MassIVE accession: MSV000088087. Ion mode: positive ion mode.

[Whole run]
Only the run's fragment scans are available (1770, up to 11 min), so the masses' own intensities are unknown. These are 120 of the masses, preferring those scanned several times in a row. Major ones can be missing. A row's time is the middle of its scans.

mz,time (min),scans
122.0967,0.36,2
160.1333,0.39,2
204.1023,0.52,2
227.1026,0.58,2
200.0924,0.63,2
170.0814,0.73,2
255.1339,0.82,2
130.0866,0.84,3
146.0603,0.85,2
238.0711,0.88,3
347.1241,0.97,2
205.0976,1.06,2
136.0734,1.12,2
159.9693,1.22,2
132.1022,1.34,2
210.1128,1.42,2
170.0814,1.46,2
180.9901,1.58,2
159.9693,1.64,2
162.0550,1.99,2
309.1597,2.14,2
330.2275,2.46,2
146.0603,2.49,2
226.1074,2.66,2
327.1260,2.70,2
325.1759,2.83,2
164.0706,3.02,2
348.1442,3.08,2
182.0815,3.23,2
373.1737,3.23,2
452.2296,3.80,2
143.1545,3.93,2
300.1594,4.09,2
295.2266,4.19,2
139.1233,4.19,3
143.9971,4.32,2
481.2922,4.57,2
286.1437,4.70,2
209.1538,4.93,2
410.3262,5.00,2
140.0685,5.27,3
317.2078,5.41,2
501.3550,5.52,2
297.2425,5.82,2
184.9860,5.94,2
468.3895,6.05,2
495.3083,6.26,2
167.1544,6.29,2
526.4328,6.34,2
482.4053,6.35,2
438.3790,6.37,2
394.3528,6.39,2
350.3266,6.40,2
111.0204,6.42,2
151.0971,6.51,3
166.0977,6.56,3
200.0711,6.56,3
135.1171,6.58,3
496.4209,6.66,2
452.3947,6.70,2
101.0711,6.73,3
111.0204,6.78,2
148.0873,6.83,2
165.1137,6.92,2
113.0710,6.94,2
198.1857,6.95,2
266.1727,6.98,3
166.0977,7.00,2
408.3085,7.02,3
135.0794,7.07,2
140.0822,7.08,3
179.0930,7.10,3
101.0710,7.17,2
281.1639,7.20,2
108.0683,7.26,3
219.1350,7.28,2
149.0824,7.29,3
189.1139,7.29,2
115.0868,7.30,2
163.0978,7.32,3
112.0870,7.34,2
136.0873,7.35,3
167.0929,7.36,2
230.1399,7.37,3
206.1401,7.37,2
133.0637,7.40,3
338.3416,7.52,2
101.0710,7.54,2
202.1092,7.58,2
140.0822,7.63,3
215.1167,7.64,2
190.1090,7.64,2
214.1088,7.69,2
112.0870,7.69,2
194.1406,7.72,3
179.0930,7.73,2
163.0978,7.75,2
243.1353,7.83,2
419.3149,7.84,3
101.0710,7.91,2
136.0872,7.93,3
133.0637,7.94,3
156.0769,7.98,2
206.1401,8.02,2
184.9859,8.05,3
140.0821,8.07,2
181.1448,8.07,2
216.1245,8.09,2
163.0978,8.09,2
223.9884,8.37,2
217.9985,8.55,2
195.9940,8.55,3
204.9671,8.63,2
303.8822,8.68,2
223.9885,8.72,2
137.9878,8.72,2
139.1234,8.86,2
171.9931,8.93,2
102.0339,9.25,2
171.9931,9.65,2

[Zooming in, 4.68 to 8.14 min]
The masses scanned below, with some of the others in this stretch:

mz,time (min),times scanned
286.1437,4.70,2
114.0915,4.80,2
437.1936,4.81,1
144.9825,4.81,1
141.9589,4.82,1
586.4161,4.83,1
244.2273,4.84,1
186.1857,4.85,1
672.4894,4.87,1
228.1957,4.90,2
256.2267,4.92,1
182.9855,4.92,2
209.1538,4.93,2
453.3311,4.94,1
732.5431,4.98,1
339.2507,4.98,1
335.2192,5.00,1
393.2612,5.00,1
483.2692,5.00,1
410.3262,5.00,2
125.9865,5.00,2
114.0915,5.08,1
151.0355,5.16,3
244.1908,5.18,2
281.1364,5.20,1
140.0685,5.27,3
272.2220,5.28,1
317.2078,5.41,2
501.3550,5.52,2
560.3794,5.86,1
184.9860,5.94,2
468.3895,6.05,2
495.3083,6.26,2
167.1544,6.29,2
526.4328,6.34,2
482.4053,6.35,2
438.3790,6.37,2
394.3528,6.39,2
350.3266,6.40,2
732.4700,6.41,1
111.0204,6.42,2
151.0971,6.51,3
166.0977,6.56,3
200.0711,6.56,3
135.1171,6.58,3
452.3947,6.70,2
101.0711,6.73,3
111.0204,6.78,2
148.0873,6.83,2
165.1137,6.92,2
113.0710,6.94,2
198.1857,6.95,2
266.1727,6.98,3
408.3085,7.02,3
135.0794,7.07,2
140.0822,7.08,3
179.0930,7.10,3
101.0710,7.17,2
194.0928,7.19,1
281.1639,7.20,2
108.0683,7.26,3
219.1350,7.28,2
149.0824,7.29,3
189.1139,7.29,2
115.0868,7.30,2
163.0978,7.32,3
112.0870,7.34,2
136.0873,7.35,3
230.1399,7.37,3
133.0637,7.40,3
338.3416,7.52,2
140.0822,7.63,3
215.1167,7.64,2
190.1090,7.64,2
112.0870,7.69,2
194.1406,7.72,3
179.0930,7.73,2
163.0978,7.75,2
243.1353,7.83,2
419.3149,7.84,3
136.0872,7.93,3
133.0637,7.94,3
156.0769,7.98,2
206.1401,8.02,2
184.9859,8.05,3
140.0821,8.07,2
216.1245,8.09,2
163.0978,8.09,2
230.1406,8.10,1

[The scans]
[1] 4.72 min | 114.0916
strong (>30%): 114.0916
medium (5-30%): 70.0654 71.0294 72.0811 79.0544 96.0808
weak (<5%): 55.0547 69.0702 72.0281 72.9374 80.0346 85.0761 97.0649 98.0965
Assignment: Likely formula C6H11NO ([M+H]+, ion C6H12NO+). Estimated probability 0.85.
Structure candidates for C6H11NO [M+H]+, most likely first: 0.08 3-iminohexan-2-one, CCCC(=N)C(C)=O; 0.05 2-Acetylpyrrolidine, CC(=O)C1CCCN1; 0.03 5-iminohexan-2-one, CC(=N)CCC(C)=O; 0.84 other
Peak assignments: m/z 55.0547 C4H7+ (C2H5NO lost); m/z 69.0702 C5H9+ (CH3NO lost); m/z 70.0654 C4H8N+ (C2H4O lost); m/z 72.0811 C4H10N+ (C2H2O lost); m/z 79.0544 C6H7+ (H2O + NH3 lost); m/z 96.0808 C6H10N+ (H2O lost); m/z 97.0649 C6H9O+ (NH3 lost); m/z 114.0916 C6H12NO+ precursor

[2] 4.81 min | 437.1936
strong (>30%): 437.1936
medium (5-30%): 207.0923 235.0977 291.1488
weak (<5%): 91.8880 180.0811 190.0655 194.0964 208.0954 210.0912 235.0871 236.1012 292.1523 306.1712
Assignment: Ion formula probably C24H30NaO6+. A better scan would help confirm this.

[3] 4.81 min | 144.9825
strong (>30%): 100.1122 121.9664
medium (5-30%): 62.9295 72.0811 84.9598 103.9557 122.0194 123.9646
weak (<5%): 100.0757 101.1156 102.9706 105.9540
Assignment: Likely inorganic or metal-containing ion. A better scan would help confirm this. Estimated probability 0.78.

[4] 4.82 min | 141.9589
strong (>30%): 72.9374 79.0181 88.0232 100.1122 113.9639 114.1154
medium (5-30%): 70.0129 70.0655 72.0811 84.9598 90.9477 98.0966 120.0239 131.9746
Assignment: Reads as iron adduct ion (FeC3H4NO2+). A better scan would help confirm this. Estimated probability 0.95.

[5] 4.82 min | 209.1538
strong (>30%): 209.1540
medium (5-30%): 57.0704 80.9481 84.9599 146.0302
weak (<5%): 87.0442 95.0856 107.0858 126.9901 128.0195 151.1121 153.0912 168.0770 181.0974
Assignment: Neutral losses: C4H8 to 153.0912. Low-mass fragments fit 153.0912 C9H13O2+, 151.1121 C10H15O+, 107.0858 C8H11+, 95.0856 C7H11+, 87.0442 C4H7O2+, 57.0704 C4H9+. Formula: undetermined. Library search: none.

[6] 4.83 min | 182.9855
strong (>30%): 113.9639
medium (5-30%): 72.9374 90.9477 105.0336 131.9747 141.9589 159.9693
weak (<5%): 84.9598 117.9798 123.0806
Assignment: Likely inorganic or metal-containing ion. Estimated probability 0.80.

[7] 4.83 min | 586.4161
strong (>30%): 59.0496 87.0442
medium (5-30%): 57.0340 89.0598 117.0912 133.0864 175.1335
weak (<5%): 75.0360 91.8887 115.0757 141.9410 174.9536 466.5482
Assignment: Likely formula C28H56O11 ([M+NH4]+, ion C28H60NO11+). Estimated probability 0.83. Likely class: Organooxygen compounds.
Peak assignments: m/z 57.0340 C3H5O+; m/z 59.0496 C3H7O+; m/z 87.0442 C4H7O2+; m/z 89.0598 C4H9O2+; m/z 115.0757 C6H11O2+; m/z 117.0912 C6H13O2+; m/z 133.0864 C6H13O3+; m/z 175.1335 C9H19O3+

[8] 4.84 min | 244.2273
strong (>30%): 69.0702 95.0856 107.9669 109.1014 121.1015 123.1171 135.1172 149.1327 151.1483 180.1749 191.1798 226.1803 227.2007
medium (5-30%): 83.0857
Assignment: Composition C14H30NO2+; not identified further. Estimated probability 0.97.
Peak assignments: m/z 69.0702 C5H9+; m/z 83.0857 C6H11+; m/z 95.0856 C7H11+; m/z 109.1014 C8H13+; m/z 121.1015 C9H13+; m/z 123.1171 C9H15+; m/z 149.1327 C11H17+; m/z 151.1483 C11H19+; m/z 180.1749 C12H22N+; m/z 191.1798 C14H23+ (2 H2O + NH3 lost); m/z 227.2007 C14H27O2+ (NH3 lost)

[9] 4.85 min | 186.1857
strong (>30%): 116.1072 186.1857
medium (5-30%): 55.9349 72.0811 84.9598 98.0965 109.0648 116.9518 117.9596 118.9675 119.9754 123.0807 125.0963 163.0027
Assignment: Likely formula C11H23NO ([M+H]+, ion C11H24NO+).

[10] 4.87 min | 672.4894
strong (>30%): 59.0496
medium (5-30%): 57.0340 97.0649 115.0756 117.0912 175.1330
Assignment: Likely formula C33H66O12 ([M+NH4]+, ion C33H70NO12+). Estimated probability 0.96. Likely class: Organooxygen compounds.
Structure candidates for C33H66O12 [M+NH4]+, most likely first: 0.08 CC(O)COC(C)COC(C)COC(C)COC(C)COC(C)COC(C)COC(C)COC(C)COC(C)COCC1CO1 (in silico); 0.03 CC(CO)OCC(C)OCC(C)OCC(C)OCC(C)OCC(C)OCC(C)OCC(C)OCC(C)OCC(C)OCC1CO1 (in silico); 0.89 other
Peak assignments: m/z 57.0340 C3H5O+; m/z 59.0496 C3H7O+; m/z 97.0649 C6H9O+; m/z 115.0756 C6H11O2+; m/z 117.0912 C6H13O2+; m/z 175.1330 C9H19O3+

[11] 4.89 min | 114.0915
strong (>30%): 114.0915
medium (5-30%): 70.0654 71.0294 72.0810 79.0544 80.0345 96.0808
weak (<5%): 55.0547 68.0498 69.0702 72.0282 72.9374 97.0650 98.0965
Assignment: Likely formula C6H11NO ([M+H]+, ion C6H12NO+). Estimated probability 0.73.
Peak assignments: m/z 55.0547 C4H7+ (C2H5NO lost); m/z 68.0498 C4H6N+ (C2H6O lost); m/z 69.0702 C5H9+ (CH3NO lost); m/z 70.0654 C4H8N+ (C2H4O lost); m/z 72.0810 C4H10N+ (C2H2O lost); m/z 79.0544 C6H7+ (H2O + NH3 lost); m/z 96.0808 C6H10N+ (H2O lost); m/z 97.0650 C6H9O+ (NH3 lost); m/z 114.0915 C6H12NO+ precursor

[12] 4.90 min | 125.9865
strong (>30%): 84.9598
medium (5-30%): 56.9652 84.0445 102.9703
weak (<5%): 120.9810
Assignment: Reads as calcium adduct ion (CaC3H4NO2+). Estimated probability 0.65.

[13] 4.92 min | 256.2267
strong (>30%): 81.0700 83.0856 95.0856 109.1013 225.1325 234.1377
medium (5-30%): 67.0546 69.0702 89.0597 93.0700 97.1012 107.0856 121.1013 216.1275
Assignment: Likely formula C15H26O2 ([M+NH4]+, ion C15H30NO2+). Estimated probability 0.89.
Peak assignments: m/z 67.0546 C5H7+; m/z 69.0702 C5H9+; m/z 81.0700 C6H9+; m/z 83.0856 C6H11+; m/z 93.0700 C7H9+; m/z 95.0856 C7H11+; m/z 97.1012 C7H13+; m/z 107.0856 C8H11+; m/z 109.1013 C8H13+; m/z 121.1013 C9H13+

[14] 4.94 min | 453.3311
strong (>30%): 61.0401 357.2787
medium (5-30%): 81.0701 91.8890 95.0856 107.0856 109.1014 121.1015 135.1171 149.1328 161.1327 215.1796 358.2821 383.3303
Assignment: Low-mass fragments fit 161.1327 C12H17+, 149.1328 C11H17+, 135.1171 C10H15+, 121.1015 C9H13+, 109.1014 C8H13+, 107.0856 C8H11+, 95.0856 C7H11+, 81.0701 C6H9+. Ranked ion formulas (unconfirmed): C25H45N2O5+ 0.17. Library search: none.

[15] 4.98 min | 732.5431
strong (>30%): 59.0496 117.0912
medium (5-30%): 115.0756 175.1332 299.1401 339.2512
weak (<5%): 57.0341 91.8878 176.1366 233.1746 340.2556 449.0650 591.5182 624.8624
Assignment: Low-mass fragments fit 117.0912 C6H13O2+, 115.0756 C6H11O2+, 59.0496 C3H7O+. Formula: undetermined. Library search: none.

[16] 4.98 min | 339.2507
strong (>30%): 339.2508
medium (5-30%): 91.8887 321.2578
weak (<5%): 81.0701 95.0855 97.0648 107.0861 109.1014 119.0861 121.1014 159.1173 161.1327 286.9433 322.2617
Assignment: Ion formula probably C18H36NaO4+. A better scan would help confirm this.

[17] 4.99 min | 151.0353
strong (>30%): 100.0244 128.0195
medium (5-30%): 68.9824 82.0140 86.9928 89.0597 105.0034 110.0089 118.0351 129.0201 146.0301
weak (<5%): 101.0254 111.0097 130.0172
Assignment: Reads as magnesium adduct ion (MgC5H7N2O2+). Estimated probability 0.79.

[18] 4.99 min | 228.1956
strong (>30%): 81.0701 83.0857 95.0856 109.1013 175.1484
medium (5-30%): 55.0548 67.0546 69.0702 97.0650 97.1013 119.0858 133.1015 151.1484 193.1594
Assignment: Composition C13H26NO2+; not identified further. Estimated probability 1.00. Likely class: Fatty Acyls.
Peak assignments: m/z 55.0548 C4H7+; m/z 67.0546 C5H7+; m/z 69.0702 C5H9+; m/z 81.0701 C6H9+; m/z 83.0857 C6H11+; m/z 95.0856 C7H11+; m/z 97.0650 C6H9O+; m/z 97.1013 C7H13+; m/z 109.1013 C8H13+; m/z 119.0858 C9H11+; m/z 133.1015 C10H13+; m/z 151.1484 C11H19+ (C2H7NO2 lost); m/z 175.1484 C13H19+ (2 H2O + NH3 lost); m/z 193.1594 C13H21O+ (H2O + NH3 lost)

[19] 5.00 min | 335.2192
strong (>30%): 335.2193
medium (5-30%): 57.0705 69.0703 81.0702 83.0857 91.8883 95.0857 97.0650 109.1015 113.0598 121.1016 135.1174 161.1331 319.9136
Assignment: Likely formula C18H32O4 ([M+Na]+, ion C18H32NaO4+). A better scan would help confirm this. Estimated probability 0.85.
Peak assignments: m/z 57.0705 C4H9+; m/z 69.0703 C5H9+; m/z 81.0702 C6H9+; m/z 83.0857 C6H11+; m/z 95.0857 C7H11+; m/z 97.0650 C6H9O+; m/z 109.1015 C8H13+; m/z 113.0598 C6H9O2+; m/z 121.1016 C9H13+; m/z 135.1174 C10H15+; m/z 161.1331 C12H17+; m/z 335.2193 C18H32NaO4+ precursor

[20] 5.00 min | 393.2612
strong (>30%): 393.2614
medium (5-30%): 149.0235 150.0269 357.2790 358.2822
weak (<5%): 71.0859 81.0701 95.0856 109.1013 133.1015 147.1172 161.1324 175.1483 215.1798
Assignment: Ion formula probably C21H38NaO5+. This ion alone may not settle the call.

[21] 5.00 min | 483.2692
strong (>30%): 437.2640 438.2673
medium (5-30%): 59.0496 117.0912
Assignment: Neutral losses: CH2O2 to 437.2640. Low-mass fragments fit 117.0912 C6H13O2+, 59.0496 C3H7O+. Formula: undetermined. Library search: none.

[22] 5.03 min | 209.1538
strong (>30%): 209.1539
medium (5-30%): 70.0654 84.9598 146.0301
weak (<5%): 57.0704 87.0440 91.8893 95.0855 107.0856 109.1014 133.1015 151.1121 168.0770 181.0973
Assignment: Low-mass fragments fit 151.1121 C10H15O+, 133.1015 C10H13+, 109.1014 C8H13+, 107.0856 C8H11+, 95.0855 C7H11+, 87.0440 C4H7O2+, 57.0704 C4H9+. Formula: undetermined. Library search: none.

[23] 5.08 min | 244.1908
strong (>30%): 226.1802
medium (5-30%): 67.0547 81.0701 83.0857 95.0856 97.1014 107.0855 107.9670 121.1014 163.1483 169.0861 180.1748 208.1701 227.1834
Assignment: Likely formula C13H25NO3 ([M+H]+, ion C13H26NO3+). Estimated probability 0.94. Likely class: Fatty Acyls.
Structure candidates for C13H25NO3 [M+H]+, most likely first: 0.21 13-amino-13-oxotridecanoic acid, NC(=O)CCCCCCCCCCCC(=O)O (in silico); 0.79 other
Peak assignments: m/z 67.0547 C5H7+; m/z 81.0701 C6H9+; m/z 83.0857 C6H11+; m/z 95.0856 C7H11+; m/z 97.1014 C7H13+; m/z 107.0855 C8H11+; m/z 121.1014 C9H13+; m/z 163.1483 C12H19+; m/z 180.1748 C12H22N+ (CH2O2 + H2O lost); m/z 208.1701 C13H22NO+ (2 H2O lost); m/z 226.1802 C13H24NO2+ (H2O lost)

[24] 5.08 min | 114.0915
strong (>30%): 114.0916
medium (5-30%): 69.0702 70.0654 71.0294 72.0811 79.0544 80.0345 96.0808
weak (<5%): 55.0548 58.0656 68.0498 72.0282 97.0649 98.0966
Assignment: Likely formula C6H11NO ([M+H]+, ion C6H12NO+). Estimated probability 0.73.
Peak assignments: m/z 55.0548 C4H7+ (C2H5NO lost); m/z 58.0656 C3H8N+ (C3H4O lost); m/z 68.0498 C4H6N+ (C2H6O lost); m/z 69.0702 C5H9+ (CH3NO lost); m/z 70.0654 C4H8N+ (C2H4O lost); m/z 72.0811 C4H10N+ (C2H2O lost); m/z 79.0544 C6H7+ (H2O + NH3 lost); m/z 96.0808 C6H10N+ (H2O lost); m/z 97.0649 C6H9O+ (NH3 lost); m/z 114.0916 C6H12NO+ precursor

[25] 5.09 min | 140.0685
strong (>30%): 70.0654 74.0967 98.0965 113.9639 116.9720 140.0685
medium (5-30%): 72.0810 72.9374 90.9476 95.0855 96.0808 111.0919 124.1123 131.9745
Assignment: Low-mass fragments fit 72.0810 C4H10N+, 70.0654 C4H8N+. Commonly read as 70.0654 (proline immonium), though other structures fit. Formula: undetermined. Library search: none.

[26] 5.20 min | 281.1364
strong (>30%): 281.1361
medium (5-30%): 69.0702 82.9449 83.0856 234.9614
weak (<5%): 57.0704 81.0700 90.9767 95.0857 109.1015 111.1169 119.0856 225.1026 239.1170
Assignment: Ion formula probably C13H22NaO5+. This ion alone may not settle the call. Estimated probability 0.72.
Peak assignments: m/z 57.0704 C4H9+; m/z 69.0702 C5H9+; m/z 81.0700 C6H9+; m/z 83.0856 C6H11+; m/z 95.0857 C7H11+; m/z 109.1015 C8H13+; m/z 111.1169 C8H15+; m/z 119.0856 C9H11+; m/z 281.1361 C13H22NaO5+ precursor

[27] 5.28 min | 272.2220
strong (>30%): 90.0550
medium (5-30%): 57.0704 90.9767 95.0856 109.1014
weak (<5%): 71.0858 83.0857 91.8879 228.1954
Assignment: Tentatively the lipid FA 12:0 amide of alanine (C15H29NO3, [M+H]+). Estimated probability 0.68.
Peak assignments: m/z 57.0704 C4H9+; m/z 71.0858 C5H11+; m/z 90.0550 C3H8NO2+; m/z 95.0856 C7H11+; m/z 109.1014 C8H13+

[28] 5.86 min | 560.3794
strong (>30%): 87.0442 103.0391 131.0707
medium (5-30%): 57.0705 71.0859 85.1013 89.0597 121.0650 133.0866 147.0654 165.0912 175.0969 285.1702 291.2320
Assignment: Tentatively CCCCCCCCCc1ccc(OCCOCCOCCOCCOCCOCCOCC(=O)O)cc1 or a related isomer (C29H50O9, [M+NH4]+). Estimated probability 0.52.
Structure candidates for C29H50O9 [M+NH4]+, most likely first: 0.36 CCCCCCCCCc1ccc(OCCOCCOCCOCCOCCOCCOCC(=O)O)cc1; 0.08 CCC(C)CCC(CC)c1ccc(OCCOCCOCCOCCOCCOCCOCC(=O)O)cc1; 0.56 other
Peak assignments: m/z 57.0705 C4H9+; m/z 71.0859 C5H11+; m/z 85.1013 C6H13+; m/z 87.0442 C4H7O2+; m/z 89.0597 C4H9O2+; m/z 103.0391 C4H7O3+; m/z 121.0650 C8H9O+; m/z 131.0707 C6H11O3+; m/z 133.0866 C6H13O3+; m/z 147.0654 C6H11O4+; m/z 165.0912 C10H13O2+; m/z 175.0969 C8H15O4+; m/z 285.1702 C15H25O5+; m/z 291.2320 C19H31O2+

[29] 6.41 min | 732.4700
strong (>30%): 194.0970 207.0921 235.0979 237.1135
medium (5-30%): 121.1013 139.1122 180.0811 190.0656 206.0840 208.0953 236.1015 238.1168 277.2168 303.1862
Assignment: Low-mass fragments fit 139.1122 C9H15O+, 121.1013 C9H13+. Formula: undetermined. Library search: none.

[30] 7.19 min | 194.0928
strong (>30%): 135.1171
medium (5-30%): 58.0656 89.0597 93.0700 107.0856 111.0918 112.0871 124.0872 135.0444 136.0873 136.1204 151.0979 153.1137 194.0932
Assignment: Ion formula probably C9H12N3O2+. The call may need more than this one scan.

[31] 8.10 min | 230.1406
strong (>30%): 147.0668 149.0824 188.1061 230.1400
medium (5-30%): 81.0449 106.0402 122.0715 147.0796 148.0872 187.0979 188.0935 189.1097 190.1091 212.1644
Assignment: Ion formula probably C12H16N5+. The call may need more than this one scan. Estimated probability 0.68.
Peak assignments: m/z 81.0449 C4H5N2+; m/z 106.0402 C5H4N3+; m/z 122.0715 C6H8N3+; m/z 147.0668 C7H7N4+ (C5H9N lost); m/z 147.0796 C8H9N3+•; m/z 148.0872 C8H10N3+ (C4H6N2 lost); m/z 149.0824 C7H9N4+ (C5H7N lost); m/z 187.0979 C10H11N4+ (C2H5N lost); m/z 188.0935 C9H10N5+ (C3H6 lost); m/z 188.1061 C10H12N4+•; m/z 230.1400 C12H16N5+ precursor

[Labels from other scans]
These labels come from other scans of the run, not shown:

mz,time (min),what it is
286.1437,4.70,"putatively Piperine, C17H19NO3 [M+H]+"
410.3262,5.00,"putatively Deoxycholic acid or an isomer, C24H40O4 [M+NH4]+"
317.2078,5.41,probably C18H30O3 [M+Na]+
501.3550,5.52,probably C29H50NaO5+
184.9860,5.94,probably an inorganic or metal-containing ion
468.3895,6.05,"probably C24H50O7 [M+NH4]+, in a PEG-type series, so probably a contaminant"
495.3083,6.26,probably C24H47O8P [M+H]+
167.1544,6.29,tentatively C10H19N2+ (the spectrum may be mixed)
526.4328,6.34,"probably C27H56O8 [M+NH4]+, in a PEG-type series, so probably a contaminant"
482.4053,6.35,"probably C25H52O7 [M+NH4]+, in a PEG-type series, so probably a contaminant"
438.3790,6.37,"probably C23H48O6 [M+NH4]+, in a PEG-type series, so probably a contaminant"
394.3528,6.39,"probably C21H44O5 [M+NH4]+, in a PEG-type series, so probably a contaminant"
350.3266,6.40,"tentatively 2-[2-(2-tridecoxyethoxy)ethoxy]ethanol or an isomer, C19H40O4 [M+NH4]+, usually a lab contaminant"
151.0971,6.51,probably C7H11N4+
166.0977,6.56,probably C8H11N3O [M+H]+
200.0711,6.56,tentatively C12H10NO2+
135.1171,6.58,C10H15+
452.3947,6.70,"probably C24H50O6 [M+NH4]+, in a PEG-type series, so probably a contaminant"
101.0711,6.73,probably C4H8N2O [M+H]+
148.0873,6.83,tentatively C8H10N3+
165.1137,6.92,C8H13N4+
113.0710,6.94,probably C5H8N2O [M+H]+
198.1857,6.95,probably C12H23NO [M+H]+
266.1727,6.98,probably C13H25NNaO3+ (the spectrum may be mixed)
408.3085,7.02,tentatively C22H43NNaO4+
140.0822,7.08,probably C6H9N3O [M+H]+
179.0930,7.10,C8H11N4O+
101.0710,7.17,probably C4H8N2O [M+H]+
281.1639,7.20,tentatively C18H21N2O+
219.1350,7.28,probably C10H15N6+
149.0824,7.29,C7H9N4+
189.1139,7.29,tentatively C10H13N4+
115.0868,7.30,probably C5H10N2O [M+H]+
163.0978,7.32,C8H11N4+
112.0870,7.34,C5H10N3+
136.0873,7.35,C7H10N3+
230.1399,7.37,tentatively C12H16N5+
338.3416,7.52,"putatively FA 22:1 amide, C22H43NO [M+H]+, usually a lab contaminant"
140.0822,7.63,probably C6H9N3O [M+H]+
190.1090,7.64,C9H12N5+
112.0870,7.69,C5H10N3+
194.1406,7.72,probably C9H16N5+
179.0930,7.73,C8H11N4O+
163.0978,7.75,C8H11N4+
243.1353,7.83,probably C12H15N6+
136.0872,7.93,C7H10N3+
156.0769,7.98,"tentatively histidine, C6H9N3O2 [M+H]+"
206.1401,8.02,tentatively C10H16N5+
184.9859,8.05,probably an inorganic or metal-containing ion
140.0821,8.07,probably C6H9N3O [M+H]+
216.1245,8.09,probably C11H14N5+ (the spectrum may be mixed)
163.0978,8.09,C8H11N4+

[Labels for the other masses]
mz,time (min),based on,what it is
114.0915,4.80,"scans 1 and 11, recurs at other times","probably C6H11NO [M+H]+ (perhaps background, or a peak's tail)"
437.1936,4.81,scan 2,tentatively C24H30NaO6+
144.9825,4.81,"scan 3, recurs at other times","probably an inorganic or metal-containing ion (perhaps background, or a peak's tail)"
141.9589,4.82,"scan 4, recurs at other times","probably an iron adduct ion (perhaps background, or a peak's tail)"
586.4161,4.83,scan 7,probably C28H56O11 [M+NH4]+
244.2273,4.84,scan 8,C14H30NO2+
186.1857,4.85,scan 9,probably C11H23NO [M+H]+
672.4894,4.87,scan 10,probably C33H66O12 [M+NH4]+
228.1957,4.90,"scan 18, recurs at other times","C13H26NO2+ (perhaps background, or a peak's tail)"
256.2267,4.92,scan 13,probably C15H26O2 [M+NH4]+
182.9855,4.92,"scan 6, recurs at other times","probably an inorganic or metal-containing ion (perhaps background, or a peak's tail)"
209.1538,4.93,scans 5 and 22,not assigned
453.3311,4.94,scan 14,not assigned
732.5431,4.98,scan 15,not assigned
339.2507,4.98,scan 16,tentatively C18H36NaO4+
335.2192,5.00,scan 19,probably C18H32O4 [M+Na]+
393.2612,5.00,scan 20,tentatively C21H38NaO5+
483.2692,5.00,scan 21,not assigned
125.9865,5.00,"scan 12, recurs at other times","probably a calcium adduct ion (perhaps background, or a peak's tail)"
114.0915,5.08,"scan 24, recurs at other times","probably C6H11NO [M+H]+ (perhaps background, or a peak's tail)"
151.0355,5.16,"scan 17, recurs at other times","probably a magnesium adduct ion (perhaps background, or a peak's tail)"
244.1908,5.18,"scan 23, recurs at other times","probably C13H25NO3 [M+H]+ (perhaps background, or a peak's tail)"
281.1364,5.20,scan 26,tentatively C13H22NaO5+
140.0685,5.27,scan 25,not assigned
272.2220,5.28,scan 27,"tentatively FA 12:0 amide of alanine, C15H29NO3 [M+H]+"
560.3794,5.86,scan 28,"tentatively CCCCCCCCCc1ccc(OCCOCCOCCOCCOCCOCCOCC(=O)O)cc1 or an isomer, C29H50O9 [M+NH4]+, usually a lab contaminant"
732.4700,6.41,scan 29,not assigned
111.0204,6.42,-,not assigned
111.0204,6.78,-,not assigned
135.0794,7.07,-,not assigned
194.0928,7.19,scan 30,tentatively C9H12N3O2+
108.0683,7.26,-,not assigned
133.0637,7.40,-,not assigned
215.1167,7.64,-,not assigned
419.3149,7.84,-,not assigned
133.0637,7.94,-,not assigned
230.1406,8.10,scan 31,tentatively C12H16N5+